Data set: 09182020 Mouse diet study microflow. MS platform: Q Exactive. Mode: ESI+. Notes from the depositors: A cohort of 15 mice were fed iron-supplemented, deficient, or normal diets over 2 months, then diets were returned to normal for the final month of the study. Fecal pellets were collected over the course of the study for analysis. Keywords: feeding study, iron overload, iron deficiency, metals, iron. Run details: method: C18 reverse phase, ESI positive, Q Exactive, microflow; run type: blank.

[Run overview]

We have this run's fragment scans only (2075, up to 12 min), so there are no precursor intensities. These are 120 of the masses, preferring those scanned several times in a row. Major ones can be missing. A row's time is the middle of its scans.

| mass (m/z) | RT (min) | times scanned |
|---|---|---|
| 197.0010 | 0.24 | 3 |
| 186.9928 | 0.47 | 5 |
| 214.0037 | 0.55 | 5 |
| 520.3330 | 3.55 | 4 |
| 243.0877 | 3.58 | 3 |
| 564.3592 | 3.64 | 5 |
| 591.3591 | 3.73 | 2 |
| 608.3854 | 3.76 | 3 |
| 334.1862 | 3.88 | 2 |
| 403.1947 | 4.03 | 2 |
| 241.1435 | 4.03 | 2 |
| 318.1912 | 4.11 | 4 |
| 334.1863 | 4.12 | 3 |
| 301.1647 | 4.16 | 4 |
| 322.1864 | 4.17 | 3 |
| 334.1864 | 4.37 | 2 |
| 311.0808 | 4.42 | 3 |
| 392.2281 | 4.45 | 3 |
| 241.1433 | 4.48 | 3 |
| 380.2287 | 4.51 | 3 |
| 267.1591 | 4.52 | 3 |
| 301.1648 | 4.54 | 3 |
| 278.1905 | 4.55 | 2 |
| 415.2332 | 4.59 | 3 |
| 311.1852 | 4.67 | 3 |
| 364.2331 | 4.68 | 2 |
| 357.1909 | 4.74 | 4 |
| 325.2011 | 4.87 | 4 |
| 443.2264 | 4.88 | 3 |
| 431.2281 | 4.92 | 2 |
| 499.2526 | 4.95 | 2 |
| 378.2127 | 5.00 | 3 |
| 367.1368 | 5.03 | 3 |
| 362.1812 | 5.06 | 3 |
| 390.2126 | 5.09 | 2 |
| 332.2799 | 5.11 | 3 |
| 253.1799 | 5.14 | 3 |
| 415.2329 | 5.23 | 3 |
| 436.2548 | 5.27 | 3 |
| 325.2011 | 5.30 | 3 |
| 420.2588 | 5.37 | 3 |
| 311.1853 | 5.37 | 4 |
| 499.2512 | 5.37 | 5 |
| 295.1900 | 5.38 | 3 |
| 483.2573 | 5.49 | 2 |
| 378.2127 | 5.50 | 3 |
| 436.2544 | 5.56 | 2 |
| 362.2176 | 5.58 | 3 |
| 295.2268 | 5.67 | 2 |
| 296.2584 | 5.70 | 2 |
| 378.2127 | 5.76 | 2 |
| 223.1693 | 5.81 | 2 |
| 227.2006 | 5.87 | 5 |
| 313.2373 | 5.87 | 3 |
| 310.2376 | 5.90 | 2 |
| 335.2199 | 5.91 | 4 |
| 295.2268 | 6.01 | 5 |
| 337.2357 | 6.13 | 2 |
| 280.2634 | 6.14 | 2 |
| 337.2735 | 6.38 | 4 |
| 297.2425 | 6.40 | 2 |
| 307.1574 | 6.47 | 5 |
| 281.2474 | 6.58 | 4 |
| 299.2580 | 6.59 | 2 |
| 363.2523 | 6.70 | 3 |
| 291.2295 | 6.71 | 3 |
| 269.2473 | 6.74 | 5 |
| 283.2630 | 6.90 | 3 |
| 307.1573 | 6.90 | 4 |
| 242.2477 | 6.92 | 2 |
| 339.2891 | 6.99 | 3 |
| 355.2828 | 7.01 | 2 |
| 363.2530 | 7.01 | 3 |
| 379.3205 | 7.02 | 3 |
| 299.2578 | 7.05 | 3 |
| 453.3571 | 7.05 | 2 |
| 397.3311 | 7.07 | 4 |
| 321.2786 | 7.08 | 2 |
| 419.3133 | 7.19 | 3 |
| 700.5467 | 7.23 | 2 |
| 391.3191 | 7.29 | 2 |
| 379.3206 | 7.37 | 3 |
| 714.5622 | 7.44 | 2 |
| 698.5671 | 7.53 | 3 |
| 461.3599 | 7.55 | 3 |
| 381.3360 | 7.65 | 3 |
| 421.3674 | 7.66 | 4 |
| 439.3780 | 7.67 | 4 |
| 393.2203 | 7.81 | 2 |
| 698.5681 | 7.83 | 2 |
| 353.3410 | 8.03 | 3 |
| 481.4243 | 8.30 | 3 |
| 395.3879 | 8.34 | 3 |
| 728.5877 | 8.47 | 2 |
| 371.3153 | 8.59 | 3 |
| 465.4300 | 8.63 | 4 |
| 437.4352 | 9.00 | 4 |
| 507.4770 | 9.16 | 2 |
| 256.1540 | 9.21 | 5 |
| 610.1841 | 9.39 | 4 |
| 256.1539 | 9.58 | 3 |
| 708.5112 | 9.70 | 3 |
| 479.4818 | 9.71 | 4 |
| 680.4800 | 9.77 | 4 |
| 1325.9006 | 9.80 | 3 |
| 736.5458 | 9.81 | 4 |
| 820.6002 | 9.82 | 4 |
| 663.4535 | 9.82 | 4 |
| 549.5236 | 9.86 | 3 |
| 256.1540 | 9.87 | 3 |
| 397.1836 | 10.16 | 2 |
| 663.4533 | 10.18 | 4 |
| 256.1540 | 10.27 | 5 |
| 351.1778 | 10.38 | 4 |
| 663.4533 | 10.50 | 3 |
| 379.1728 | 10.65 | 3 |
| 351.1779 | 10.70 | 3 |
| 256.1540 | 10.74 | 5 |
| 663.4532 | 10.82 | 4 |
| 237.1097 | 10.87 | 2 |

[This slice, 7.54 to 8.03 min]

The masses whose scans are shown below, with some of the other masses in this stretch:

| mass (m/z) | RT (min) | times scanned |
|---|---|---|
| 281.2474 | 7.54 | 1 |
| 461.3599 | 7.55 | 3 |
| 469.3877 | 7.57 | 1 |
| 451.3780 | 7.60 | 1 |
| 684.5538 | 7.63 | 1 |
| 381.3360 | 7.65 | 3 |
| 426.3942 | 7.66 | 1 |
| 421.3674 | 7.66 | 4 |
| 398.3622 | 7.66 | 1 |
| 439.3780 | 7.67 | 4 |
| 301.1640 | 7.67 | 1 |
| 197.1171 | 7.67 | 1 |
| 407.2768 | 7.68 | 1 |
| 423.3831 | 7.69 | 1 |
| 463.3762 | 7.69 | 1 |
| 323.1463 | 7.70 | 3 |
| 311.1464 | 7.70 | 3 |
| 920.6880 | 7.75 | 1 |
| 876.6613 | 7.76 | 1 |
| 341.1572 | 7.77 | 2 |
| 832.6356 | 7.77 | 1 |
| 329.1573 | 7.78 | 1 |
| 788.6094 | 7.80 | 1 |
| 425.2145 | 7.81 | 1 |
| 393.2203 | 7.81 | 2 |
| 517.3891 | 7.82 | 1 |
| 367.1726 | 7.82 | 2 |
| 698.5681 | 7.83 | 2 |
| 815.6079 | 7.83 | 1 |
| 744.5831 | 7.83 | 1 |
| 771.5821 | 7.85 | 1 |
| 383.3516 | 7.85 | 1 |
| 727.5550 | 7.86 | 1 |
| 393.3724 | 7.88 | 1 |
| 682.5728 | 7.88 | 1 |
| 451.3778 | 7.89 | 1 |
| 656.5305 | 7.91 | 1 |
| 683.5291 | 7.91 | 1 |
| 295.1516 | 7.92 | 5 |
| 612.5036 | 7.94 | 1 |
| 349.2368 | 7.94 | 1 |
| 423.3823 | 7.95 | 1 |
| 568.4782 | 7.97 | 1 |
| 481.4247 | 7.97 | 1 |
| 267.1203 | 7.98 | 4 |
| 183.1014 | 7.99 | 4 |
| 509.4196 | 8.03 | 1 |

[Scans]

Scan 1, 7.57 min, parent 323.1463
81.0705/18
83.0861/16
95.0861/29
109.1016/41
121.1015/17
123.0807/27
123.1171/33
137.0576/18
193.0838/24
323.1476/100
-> Likely formula C15H24O6 ([M+Na]+, ion C15H24NaO6+). Confidence 0.94.
Annotated peaks:
m/z 81.0705 C6H9+
m/z 83.0861 C6H11+
m/z 95.0861 C7H11+
m/z 109.1016 C8H13+
m/z 137.0576 C6H10NaO2+
m/z 193.0838 C9H14NaO3+
m/z 323.1476 C15H24NaO6+ precursor

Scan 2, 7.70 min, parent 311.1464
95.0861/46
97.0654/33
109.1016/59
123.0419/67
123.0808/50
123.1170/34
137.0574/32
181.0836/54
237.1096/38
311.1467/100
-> Best ion formula, uncertain: C14H24NaO6+. Confidence 0.71.
Annotated peaks:
m/z 95.0861 C7H11+
m/z 97.0654 C6H9O+
m/z 109.1016 C8H13+
m/z 137.0574 C6H10NaO2+
m/z 181.0836 C8H14NaO3+
m/z 237.1096 C11H18NaO4+
m/z 311.1467 C14H24NaO6+ precursor

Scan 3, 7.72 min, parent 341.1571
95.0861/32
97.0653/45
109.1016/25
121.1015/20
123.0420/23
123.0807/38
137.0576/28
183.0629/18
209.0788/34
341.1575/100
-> Likely formula C15H26O7 ([M+Na]+, ion C15H26NaO7+). Confidence 0.75.
Annotated peaks:
m/z 95.0861 C7H11+
m/z 97.0653 C6H9O+
m/z 109.1016 C8H13+
m/z 137.0576 C6H10NaO2+
m/z 183.0629 C7H12NaO4+
m/z 209.0788 C9H14NaO4+
m/z 341.1575 C15H26NaO7+ precursor

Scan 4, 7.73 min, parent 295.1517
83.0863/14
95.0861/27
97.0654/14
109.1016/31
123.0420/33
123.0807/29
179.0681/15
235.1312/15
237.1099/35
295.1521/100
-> Likely formula C14H24O5 ([M+Na]+, ion C14H24NaO5+). Confidence 0.74.
Annotated peaks:
m/z 83.0863 C6H11+
m/z 95.0861 C7H11+
m/z 97.0654 C6H9O+
m/z 109.1016 C8H13+
m/z 179.0681 C8H12NaO3+
m/z 235.1312 C12H20NaO3+
m/z 237.1099 C11H18NaO4+
m/z 295.1521 C14H24NaO5+ precursor

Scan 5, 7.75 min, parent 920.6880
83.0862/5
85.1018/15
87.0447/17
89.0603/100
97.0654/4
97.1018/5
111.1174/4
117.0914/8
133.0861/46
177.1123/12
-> [M+NH4]+ of C46H94O16; a weak lead is CCCCCCCCCCCCCCCCOCCOCCOCCOCCOCCOCCOCCOCCOCCOCCOCCOCCOCCOCCOCCO or something close to it. Confidence 0.51. Likely class: Organooxygen compounds.
Chance of each structure for C46H94O16 [M+NH4]+:
CCCCCCCCCCCCCCCCOCCOCCOCCOCCOCCOCCOCCOCCOCCOCCOCCOCCOCCOCCOCCO, p=37%
other, p=63%
Annotated peaks:
m/z 83.0862 C6H11+
m/z 85.1018 C6H13+
m/z 87.0447 C4H7O2+
m/z 89.0603 C4H9O2+
m/z 97.1018 C7H13+
m/z 117.0914 C6H13O2+
m/z 133.0861 C6H13O3+
m/z 177.1123 C8H17O4+

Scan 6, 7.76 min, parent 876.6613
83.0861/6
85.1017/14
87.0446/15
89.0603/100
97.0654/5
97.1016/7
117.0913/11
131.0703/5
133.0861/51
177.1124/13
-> Likely formula C44H90O15 ([M+NH4]+, ion C44H94NO15+). Confidence 0.95. Likely class: Organooxygen compounds.
Chance of each structure for C44H90O15 [M+NH4]+:
CCCCCCCCCCCCCCCCOCCOCCOCCOCCOCCOCCOCCOCCOCCOCCOCCOCCOCCOCCO, p=43%
other, p=57%
Annotated peaks:
m/z 83.0861 C6H11+
m/z 85.1017 C6H13+
m/z 87.0446 C4H7O2+
m/z 89.0603 C4H9O2+
m/z 97.0654 C6H9O+
m/z 97.1016 C7H13+
m/z 117.0913 C6H13O2+
m/z 131.0703 C6H11O3+
m/z 133.0861 C6H13O3+
m/z 177.1124 C8H17O4+

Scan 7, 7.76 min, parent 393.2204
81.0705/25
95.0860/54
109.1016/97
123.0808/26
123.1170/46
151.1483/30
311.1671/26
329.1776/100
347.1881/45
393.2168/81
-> By mass alone: 151.1483 C11H19+, 109.1016 C8H13+, 95.0860 C7H11+, 81.0705 C6H9+.

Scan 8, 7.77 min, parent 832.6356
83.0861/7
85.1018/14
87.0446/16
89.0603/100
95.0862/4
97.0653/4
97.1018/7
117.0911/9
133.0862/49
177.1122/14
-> Likely formula C42H86O14 ([M+NH4]+, ion C42H90NO14+). Confidence 0.94. Likely class: Organooxygen compounds.
Annotated peaks:
m/z 83.0861 C6H11+
m/z 85.1018 C6H13+
m/z 87.0446 C4H7O2+
m/z 89.0603 C4H9O2+
m/z 97.0653 C6H9O+
m/z 97.1018 C7H13+
m/z 117.0911 C6H13O2+
m/z 133.0862 C6H13O3+
m/z 177.1122 C8H17O4+

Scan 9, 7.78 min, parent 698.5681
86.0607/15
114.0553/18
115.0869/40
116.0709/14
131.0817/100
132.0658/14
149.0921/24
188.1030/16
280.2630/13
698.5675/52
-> Likely formula C39H75N3O7 ([M+H]+, ion C39H76N3O7+). This scan alone may not settle the call. Confidence 0.70.
Chance of each structure for C39H75N3O7 [M+H]+:
CC(C)CCCCCCCCCCCC(CC(=O)NCC(=O)NC(CCCN)C(=O)O)OC(=O)CC(O)CCCCCCCCCC(C)C (in silico), p=14%
CC(C)CCCCCCCCCCCC(CC(=O)NCC(=O)NC(CCCN)C(=O)O)OC(=O)C(O)CCCCCCCCCCC(C)C, p=6%
other, p=80%
Annotated peaks:
m/z 86.0607 C4H8NO+
m/z 114.0553 C5H8NO2+
m/z 115.0869 C5H11N2O+
m/z 116.0709 C5H10NO2+
m/z 131.0817 C5H11N2O2+
m/z 132.0658 C5H10NO3+
m/z 149.0921 C5H13N2O3+
m/z 188.1030 C7H14N3O3+
m/z 698.5675 C39H76N3O7+ precursor

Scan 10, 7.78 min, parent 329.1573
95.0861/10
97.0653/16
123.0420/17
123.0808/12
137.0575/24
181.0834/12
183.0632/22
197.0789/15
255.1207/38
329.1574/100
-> Likely formula C14H26O7 ([M+Na]+, ion C14H26NaO7+). Confidence 0.78.
Annotated peaks:
m/z 95.0861 C7H11+
m/z 97.0653 C6H9O+
m/z 137.0575 C6H10NaO2+
m/z 181.0834 C8H14NaO3+
m/z 183.0632 C7H12NaO4+
m/z 197.0789 C8H14NaO4+
m/z 255.1207 C11H20NaO5+
m/z 329.1574 C14H26NaO7+ precursor

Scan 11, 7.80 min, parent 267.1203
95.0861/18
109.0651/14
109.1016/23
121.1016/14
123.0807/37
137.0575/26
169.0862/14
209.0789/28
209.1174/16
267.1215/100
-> Likely formula C12H20O5 ([M+Na]+, ion C12H20NaO5+). Confidence 0.80.
Annotated peaks:
m/z 95.0861 C7H11+
m/z 109.0651 C7H9O+
m/z 109.1016 C8H13+
m/z 137.0575 C6H10NaO2+
m/z 169.0862 C9H13O3+
m/z 209.0789 C9H14NaO4+
m/z 209.1174 C12H17O3+
m/z 267.1215 C12H20NaO5+ precursor

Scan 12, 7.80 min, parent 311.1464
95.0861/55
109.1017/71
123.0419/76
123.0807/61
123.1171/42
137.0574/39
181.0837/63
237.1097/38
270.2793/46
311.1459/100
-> Best ion formula, uncertain: C14H24NaO6+. Confidence 0.71.
Annotated peaks:
m/z 95.0861 C7H11+
m/z 109.1017 C8H13+
m/z 137.0574 C6H10NaO2+
m/z 181.0837 C8H14NaO3+
m/z 237.1097 C11H18NaO4+
m/z 311.1459 C14H24NaO6+ precursor

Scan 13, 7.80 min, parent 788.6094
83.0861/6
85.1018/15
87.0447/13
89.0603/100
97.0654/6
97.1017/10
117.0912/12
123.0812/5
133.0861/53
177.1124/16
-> [M+NH4]+ of C40H82O13; a weak lead is CCCCCCCCCCCCCCCCOCCOCCOCCOCCOCCOCCOCCOCCOCCOCCOCCOCCO or something close to it. Confidence 0.52. Likely class: Organooxygen compounds.
Chance of each structure for C40H82O13 [M+NH4]+:
CCCCCCCCCCCCCCCCOCCOCCOCCOCCOCCOCCOCCOCCOCCOCCOCCOCCO, p=38%
CCCCCCCCC(CCCCCC)COCCOCCOCCOCCOCCOCCOCCOCCOCCOCCOCCOCCO, p=5%
CCCCCCCCCCCCC(CC)COCCOCCOCCOCCOCCOCCOCCOCCOCCOCCOCCOCCO, p=4%
other, p=53%
Annotated peaks:
m/z 83.0861 C6H11+
m/z 85.1018 C6H13+
m/z 87.0447 C4H7O2+
m/z 89.0603 C4H9O2+
m/z 97.0654 C6H9O+
m/z 97.1017 C7H13+
m/z 117.0912 C6H13O2+
m/z 133.0861 C6H13O3+
m/z 177.1124 C8H17O4+

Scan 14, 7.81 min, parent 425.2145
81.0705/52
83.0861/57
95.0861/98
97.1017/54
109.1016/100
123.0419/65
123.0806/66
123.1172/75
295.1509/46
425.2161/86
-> Likely formula C20H34O8 ([M+Na]+, ion C20H34NaO8+). Confidence 0.91.
Annotated peaks:
m/z 81.0705 C6H9+
m/z 83.0861 C6H11+
m/z 95.0861 C7H11+
m/z 97.1017 C7H13+
m/z 109.1016 C8H13+
m/z 425.2161 C20H34NaO8+ precursor

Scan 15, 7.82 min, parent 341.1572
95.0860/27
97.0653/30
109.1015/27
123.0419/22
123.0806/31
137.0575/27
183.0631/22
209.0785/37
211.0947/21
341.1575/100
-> Likely formula C15H26O7 ([M+Na]+, ion C15H26NaO7+). Confidence 0.75.
Annotated peaks:
m/z 95.0860 C7H11+
m/z 97.0653 C6H9O+
m/z 109.1015 C8H13+
m/z 137.0575 C6H10NaO2+
m/z 183.0631 C7H12NaO4+
m/z 209.0785 C9H14NaO4+
m/z 211.0947 C9H16NaO4+
m/z 341.1575 C15H26NaO7+ precursor

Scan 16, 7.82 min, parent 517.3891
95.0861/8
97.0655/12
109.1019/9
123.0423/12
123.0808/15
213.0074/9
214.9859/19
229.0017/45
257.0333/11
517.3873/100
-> By mass alone: 109.1019 C8H13+, 97.0655 C6H9O+, 95.0861 C7H11+.

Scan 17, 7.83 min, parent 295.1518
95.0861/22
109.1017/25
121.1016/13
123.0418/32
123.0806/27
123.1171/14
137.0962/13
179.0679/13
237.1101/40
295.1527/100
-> Likely formula C14H24O5 ([M+Na]+, ion C14H24NaO5+). Confidence 0.74.
Annotated peaks:
m/z 95.0861 C7H11+
m/z 109.1017 C8H13+
m/z 179.0679 C8H12NaO3+
m/z 237.1101 C11H18NaO4+
m/z 295.1527 C14H24NaO5+ precursor

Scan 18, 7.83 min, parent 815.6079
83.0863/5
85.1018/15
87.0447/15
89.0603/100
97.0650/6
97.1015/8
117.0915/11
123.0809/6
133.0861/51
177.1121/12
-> Elutes with scan 8, and together they fit one molecule, C42H86O14, as [M+NH4]+ there and [M+H]+ here. So this ion is probably C42H87O14+.
Annotated peaks:
m/z 83.0863 C6H11+
m/z 85.1018 C6H13+
m/z 87.0447 C4H7O2+
m/z 89.0603 C4H9O2+
m/z 97.0650 C6H9O+
m/z 97.1015 C7H13+
m/z 117.0915 C6H13O2+
m/z 133.0861 C6H13O3+
m/z 177.1121 C8H17O4+

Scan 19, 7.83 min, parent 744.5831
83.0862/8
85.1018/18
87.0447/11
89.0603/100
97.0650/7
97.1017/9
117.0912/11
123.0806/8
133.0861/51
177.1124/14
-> [M+NH4]+ of C38H78O12; a weak lead is CCCCCCCCCCCCCCCCOCCOCCOCCOCCOCCOCCOCCOCCOCCOCCOCCO or something close to it. Confidence 0.61. Likely class: Organooxygen compounds.
Annotated peaks:
m/z 83.0862 C6H11+
m/z 85.1018 C6H13+
m/z 87.0447 C4H7O2+
m/z 89.0603 C4H9O2+
m/z 97.0650 C6H9O+
m/z 97.1017 C7H13+
m/z 117.0912 C6H13O2+
m/z 133.0861 C6H13O3+
m/z 177.1124 C8H17O4+

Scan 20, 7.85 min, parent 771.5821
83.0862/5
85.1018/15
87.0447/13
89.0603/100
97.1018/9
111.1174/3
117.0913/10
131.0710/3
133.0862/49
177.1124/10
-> Appears at about the same time as scan 13, and the two masses fit one molecule, C40H82O13, as [M+NH4]+ there and [M+H]+ here. The ion is then C40H83O13+.
Annotated peaks:
m/z 83.0862 C6H11+
m/z 85.1018 C6H13+
m/z 87.0447 C4H7O2+
m/z 89.0603 C4H9O2+
m/z 97.1018 C7H13+
m/z 117.0913 C6H13O2+
m/z 133.0862 C6H13O3+
m/z 177.1124 C8H17O4+

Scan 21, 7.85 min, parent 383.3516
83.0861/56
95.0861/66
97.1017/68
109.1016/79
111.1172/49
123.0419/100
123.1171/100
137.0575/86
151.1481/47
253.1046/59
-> Likely formula C24H46O3 ([M+H]+, ion C24H47O3+). Confidence 0.81.
Annotated peaks:
m/z 83.0861 C6H11+
m/z 95.0861 C7H11+
m/z 97.1017 C7H13+
m/z 109.1016 C8H13+
m/z 111.1172 C8H15+
m/z 151.1481 C11H19+

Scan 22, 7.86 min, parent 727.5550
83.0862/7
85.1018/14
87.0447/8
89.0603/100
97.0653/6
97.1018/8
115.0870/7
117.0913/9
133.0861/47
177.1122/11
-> Comes out with scan 19, and the two masses fit one molecule, C38H78O12, as [M+NH4]+ there and [M+H]+ here. That would make the ion C38H79O12+.
Chance of each structure for C38H78O12 [M+H]+:
CCCCCCCCCCCCOCCOCCOCCOCCOCCOCCOCCOCCOCCOCCOCCOCCCC, p=6%
CCCCCCCCCCCCOCCOCCOCCOCC(C)OCC(C)OCC(C)OCC(C)OCCOCCOCCOCCO (in silico), p=4%
CCCCCCCCCCCCOCCOCC(C)OCC(C)OCC(C)OCC(C)OCCOCCOCCOCCOCCOCCO (in silico), p=3%
CCCCCCCCCCCCOCCOCCOCC(C)OCC(C)OCC(C)OCC(C)OCCOCCOCCOCCOCCO (in silico), p=3%
other, p=84%
Annotated peaks:
m/z 83.0862 C6H11+
m/z 85.1018 C6H13+
m/z 87.0447 C4H7O2+
m/z 89.0603 C4H9O2+
m/z 97.0653 C6H9O+
m/z 97.1018 C7H13+
m/z 117.0913 C6H13O2+
m/z 133.0861 C6H13O3+
m/z 177.1122 C8H17O4+

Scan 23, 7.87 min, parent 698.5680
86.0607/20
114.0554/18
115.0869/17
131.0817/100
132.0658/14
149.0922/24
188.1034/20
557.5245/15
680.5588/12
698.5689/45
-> Neutral losses: H2O to 680.5588. By mass alone: 149.0922 C5H13N2O3+, 132.0658 C5H10NO3+, 131.0817 C5H11N2O2+, 115.0869 C5H11N2O+, 114.0554 C5H8NO2+, 86.0607 C4H8NO+.

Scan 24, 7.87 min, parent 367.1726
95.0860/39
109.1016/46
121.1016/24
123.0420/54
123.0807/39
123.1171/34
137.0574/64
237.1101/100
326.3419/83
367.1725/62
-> Best ion formula, uncertain: C17H28NaO7+. Confidence 0.76.
Annotated peaks:
m/z 95.0860 C7H11+
m/z 109.1016 C8H13+
m/z 137.0574 C6H10NaO2+
m/z 237.1101 C11H18NaO4+
m/z 367.1725 C17H28NaO7+ precursor

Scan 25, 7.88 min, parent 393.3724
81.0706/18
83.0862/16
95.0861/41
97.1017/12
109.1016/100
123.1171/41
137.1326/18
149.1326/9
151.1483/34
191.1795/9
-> Best ion formula, uncertain: C26H49O2+. Confidence 0.56.
Annotated peaks:
m/z 81.0706 C6H9+
m/z 83.0862 C6H11+
m/z 95.0861 C7H11+
m/z 97.1017 C7H13+
m/z 109.1016 C8H13+
m/z 137.1326 C10H17+
m/z 149.1326 C11H17+
m/z 151.1483 C11H19+
m/z 191.1795 C14H23+

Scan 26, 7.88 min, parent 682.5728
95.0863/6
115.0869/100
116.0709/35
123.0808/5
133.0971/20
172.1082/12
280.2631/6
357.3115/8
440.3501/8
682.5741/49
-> Likely formula C39H75N3O6 ([M+H]+, ion C39H76N3O6+). Confidence 0.89. Likely class: Carboxylic acids and derivatives.
Chance of each structure for C39H75N3O6 [M+H]+:
CC(C)CCCCCCCCCCCC(=O)OC(CCCCCCCCCCCC(C)C)CC(=O)NCC(=O)NC(CCCN)C(=O)O (in silico), p=21%
other, p=79%
Annotated peaks:
m/z 95.0863 C7H11+
m/z 115.0869 C5H11N2O+
m/z 116.0709 C5H10NO2+
m/z 133.0971 C5H13N2O2+
m/z 172.1082 C7H14N3O2+
m/z 357.3115 C20H41N2O3+
m/z 440.3501 C24H46N3O4+
m/z 682.5741 C39H76N3O6+ precursor

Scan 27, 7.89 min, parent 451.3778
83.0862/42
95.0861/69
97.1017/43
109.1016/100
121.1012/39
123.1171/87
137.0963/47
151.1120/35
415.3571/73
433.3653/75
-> Ion formula C28H51O4+; adduct and structure open. Confidence 0.99.
Annotated peaks:
m/z 83.0862 C6H11+
m/z 95.0861 C7H11+
m/z 97.1017 C7H13+
m/z 109.1016 C8H13+
m/z 151.1120 C10H15O+
m/z 415.3571 C28H47O2+

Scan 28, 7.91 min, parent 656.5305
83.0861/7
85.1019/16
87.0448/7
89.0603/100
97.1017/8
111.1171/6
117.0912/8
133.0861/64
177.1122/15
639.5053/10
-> [M+NH4]+ of C34H70O10; a weak lead is CCCCCCCCCCCCCCCCOCCOCCOCCOCCOCCOCCOCCOCCOCCO or something close to it. Confidence 0.66. Likely class: Organooxygen compounds.
Annotated peaks:
m/z 83.0861 C6H11+
m/z 85.1019 C6H13+
m/z 87.0448 C4H7O2+
m/z 97.1017 C7H13+
m/z 111.1171 C8H15+
m/z 117.0912 C6H13O2+
m/z 639.5053 C34H71O10+

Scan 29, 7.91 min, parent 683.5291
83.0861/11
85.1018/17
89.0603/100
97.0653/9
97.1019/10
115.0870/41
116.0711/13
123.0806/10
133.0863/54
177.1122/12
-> Best ion formula, uncertain: C36H75O11+. Confidence 0.75. Likely class: Organooxygen compounds.
Annotated peaks:
m/z 83.0861 C6H11+
m/z 85.1018 C6H13+
m/z 89.0603 C4H9O2+
m/z 97.0653 C6H9O+
m/z 97.1019 C7H13+
m/z 133.0863 C6H13O3+
m/z 177.1122 C8H17O4+

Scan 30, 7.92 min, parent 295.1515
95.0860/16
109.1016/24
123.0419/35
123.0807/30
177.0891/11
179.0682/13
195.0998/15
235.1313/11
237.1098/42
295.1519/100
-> Likely formula C14H24O5 ([M+Na]+, ion C14H24NaO5+). Confidence 0.75.
Annotated peaks:
m/z 95.0860 C7H11+
m/z 109.1016 C8H13+
m/z 177.0891 C9H14NaO2+
m/z 179.0682 C8H12NaO3+
m/z 195.0998 C9H16NaO3+
m/z 235.1313 C12H20NaO3+
m/z 237.1098 C11H18NaO4+
m/z 295.1519 C14H24NaO5+ precursor

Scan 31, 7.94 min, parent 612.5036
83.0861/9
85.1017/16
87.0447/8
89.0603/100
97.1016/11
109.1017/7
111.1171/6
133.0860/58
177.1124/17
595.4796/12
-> [M+NH4]+ of C32H66O9; a weak lead is CCCCCCCCCCCCCCCCOCCOCCOCCOCCOCCOCCOCCOCCO or something close to it. Confidence 0.53. Likely class: Organooxygen compounds.
Annotated peaks:
m/z 83.0861 C6H11+
m/z 85.1017 C6H13+
m/z 87.0447 C4H7O2+
m/z 97.1016 C7H13+
m/z 109.1017 C8H13+
m/z 111.1171 C8H15+
m/z 595.4796 C32H67O9+

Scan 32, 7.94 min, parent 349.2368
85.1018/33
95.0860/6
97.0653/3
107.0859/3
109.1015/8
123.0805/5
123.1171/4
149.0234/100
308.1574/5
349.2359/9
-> Likely formula C21H32O4 ([M+H]+, ion C21H33O4+). Confidence 0.86.
Annotated peaks:
m/z 85.1018 C6H13+
m/z 95.0860 C7H11+
m/z 109.1015 C8H13+
m/z 149.0234 C8H5O3+
m/z 349.2359 C21H33O4+ precursor

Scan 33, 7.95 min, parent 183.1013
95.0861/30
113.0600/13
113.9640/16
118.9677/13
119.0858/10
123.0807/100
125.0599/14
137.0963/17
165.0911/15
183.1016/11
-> Likely formula C10H14O3 ([M+H]+, ion C10H15O3+). Confidence 0.85.
Annotated peaks:
m/z 95.0861 C7H11+
m/z 113.0600 C6H9O2+
m/z 119.0858 C9H11+
m/z 125.0599 C7H9O2+
m/z 165.0911 C10H13O2+
m/z 183.1016 C10H15O3+ precursor

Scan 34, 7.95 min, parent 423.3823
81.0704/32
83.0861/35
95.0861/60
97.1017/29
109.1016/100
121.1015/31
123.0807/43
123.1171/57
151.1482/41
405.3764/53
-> Likely formula C27H50O3 ([M+H]+, ion C27H51O3+). Confidence 0.73.
Annotated peaks:
m/z 81.0704 C6H9+
m/z 83.0861 C6H11+
m/z 95.0861 C7H11+
m/z 97.1017 C7H13+
m/z 109.1016 C8H13+
m/z 151.1482 C11H19+

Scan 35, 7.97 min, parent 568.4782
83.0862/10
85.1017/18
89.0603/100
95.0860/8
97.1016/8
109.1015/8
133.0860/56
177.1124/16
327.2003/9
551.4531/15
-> [M+NH4]+ of C30H62O8; a weak lead is CCCCCCCCCCCCCCCCOCCOCCOCCOCCOCCOCCOCCO or something close to it. Confidence 0.68. Likely class: Organooxygen compounds.
Annotated peaks:
m/z 83.0862 C6H11+
m/z 85.1017 C6H13+
m/z 95.0860 C7H11+
m/z 97.1016 C7H13+
m/z 109.1015 C8H13+
m/z 551.4531 C30H63O8+

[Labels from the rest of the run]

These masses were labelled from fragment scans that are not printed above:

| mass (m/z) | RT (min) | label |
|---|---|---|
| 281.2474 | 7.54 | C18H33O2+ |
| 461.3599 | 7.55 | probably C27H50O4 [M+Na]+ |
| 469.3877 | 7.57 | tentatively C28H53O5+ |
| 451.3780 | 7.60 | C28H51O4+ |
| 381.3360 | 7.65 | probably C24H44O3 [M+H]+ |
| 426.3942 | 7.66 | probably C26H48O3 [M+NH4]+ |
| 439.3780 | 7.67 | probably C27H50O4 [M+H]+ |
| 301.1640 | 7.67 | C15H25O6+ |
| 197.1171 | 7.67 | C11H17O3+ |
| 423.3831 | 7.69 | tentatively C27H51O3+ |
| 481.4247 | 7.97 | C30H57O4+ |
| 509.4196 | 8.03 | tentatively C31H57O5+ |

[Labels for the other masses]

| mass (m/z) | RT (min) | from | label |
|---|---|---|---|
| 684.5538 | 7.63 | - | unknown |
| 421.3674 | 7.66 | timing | probably [M+H-H2O]+ of the molecule that gives 439.3780 (C27H50O4) |
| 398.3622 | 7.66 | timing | probably [M+NH4]+ of the molecule that gives 381.3360 (C24H44O3) |
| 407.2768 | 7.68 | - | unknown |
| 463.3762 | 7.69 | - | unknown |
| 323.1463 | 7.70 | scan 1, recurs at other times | probably C15H24O6 [M+Na]+ (perhaps background, or a peak's tail) |
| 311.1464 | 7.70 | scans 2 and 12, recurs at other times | tentatively C14H24NaO6+ (perhaps background, or a peak's tail) |
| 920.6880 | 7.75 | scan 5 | tentatively CCCCCCCCCCCCCCCCOCCOCCOCCOCCOCCOCCOCCOCCOCCOCCOCCOCCOCCOCCOCCO or an isomer, C46H94O16 [M+NH4]+, usually a lab contaminant |
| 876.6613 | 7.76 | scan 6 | probably C44H90O15 [M+NH4]+ |
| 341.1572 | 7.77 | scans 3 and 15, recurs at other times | probably C15H26O7 [M+Na]+ (perhaps background, or a peak's tail) |
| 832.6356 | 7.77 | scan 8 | probably C42H86O14 [M+NH4]+ |
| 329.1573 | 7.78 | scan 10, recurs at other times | probably C14H26O7 [M+Na]+ (perhaps background, or a peak's tail) |
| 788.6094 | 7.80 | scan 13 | tentatively CCCCCCCCCCCCCCCCOCCOCCOCCOCCOCCOCCOCCOCCOCCOCCOCCOCCO or an isomer, C40H82O13 [M+NH4]+, usually a lab contaminant |
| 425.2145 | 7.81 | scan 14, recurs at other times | probably C20H34O8 [M+Na]+ (perhaps background, or a peak's tail) |
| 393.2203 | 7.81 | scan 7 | unknown |
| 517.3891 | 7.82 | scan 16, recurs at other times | unknown (perhaps background, or a peak's tail) |
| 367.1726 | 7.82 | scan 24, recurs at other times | tentatively C17H28NaO7+ (perhaps background, or a peak's tail) |
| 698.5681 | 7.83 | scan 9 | probably C39H75N3O7 [M+H]+ |
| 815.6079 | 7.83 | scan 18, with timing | probably [M+H]+ of the molecule that gives 832.6356 (C42H86O14) |
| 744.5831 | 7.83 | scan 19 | tentatively CCCCCCCCCCCCCCCCOCCOCCOCCOCCOCCOCCOCCOCCOCCOCCOCCO or an isomer, C38H78O12 [M+NH4]+, usually a lab contaminant |
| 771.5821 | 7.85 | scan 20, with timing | probably [M+H]+ of the molecule that gives 788.6094 (C40H82O13), usually a lab contaminant |
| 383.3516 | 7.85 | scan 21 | probably C24H46O3 [M+H]+ |
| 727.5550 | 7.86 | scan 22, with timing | probably [M+H]+ of the molecule that gives 744.5831 (C38H78O12), usually a lab contaminant |
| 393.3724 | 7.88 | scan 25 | tentatively C26H49O2+ |
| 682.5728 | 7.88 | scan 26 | probably C39H75N3O6 [M+H]+ |
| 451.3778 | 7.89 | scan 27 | C28H51O4+ |
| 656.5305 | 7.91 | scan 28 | tentatively CCCCCCCCCCCCCCCCOCCOCCOCCOCCOCCOCCOCCOCCOCCO or an isomer, C34H70O10 [M+NH4]+, usually a lab contaminant |
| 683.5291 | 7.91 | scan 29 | tentatively C36H75O11+ |
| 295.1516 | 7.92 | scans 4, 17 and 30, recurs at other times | probably C14H24O5 [M+Na]+ (perhaps background, or a peak's tail) |
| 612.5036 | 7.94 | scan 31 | tentatively CCCCCCCCCCCCCCCCOCCOCCOCCOCCOCCOCCOCCOCCO or an isomer, C32H66O9 [M+NH4]+, usually a lab contaminant |
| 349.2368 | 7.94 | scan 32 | probably C21H32O4 [M+H]+ |
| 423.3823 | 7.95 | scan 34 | probably C27H50O3 [M+H]+ |
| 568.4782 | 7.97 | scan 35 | tentatively CCCCCCCCCCCCCCCCOCCOCCOCCOCCOCCOCCOCCO or an isomer, C30H62O8 [M+NH4]+, usually a lab contaminant |
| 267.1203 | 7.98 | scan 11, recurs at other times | probably C12H20O5 [M+Na]+ (perhaps background, or a peak's tail) |
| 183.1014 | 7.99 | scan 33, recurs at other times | probably C10H14O3 [M+H]+ (perhaps background, or a peak's tail) |

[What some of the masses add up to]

- At 7.65 min, 2 masses probably come from one molecule, C24H44O3: 381.3360 [M+H]+ and 398.3622 [M+NH4]+.
- At 7.67 min, 2 masses probably come from one molecule, C27H50O4: 439.3780 [M+H]+ and 421.3674 [M+H-H2O]+.
- At 7.77 min, 2 masses probably come from one molecule, C42H86O14: 832.6356 [M+NH4]+ and 815.6079 [M+H]+.
- At 7.80 min, 2 masses probably come from one molecule, tentatively CCCCCCCCCCCCCCCCOCCOCCOCCOCCOCCOCCOCCOCCOCCOCCOCCOCCO or an isomer (C40H82O13), usually a lab contaminant: 788.6094 [M+NH4]+ and 771.5821 [M+H]+.
- At 7.83 min, 2 masses probably come from one molecule, tentatively CCCCCCCCCCCCCCCCOCCOCCOCCOCCOCCOCCOCCOCCOCCOCCOCCO or an isomer (C38H78O12), usually a lab contaminant: 744.5831 [M+NH4]+ and 727.5550 [M+H]+.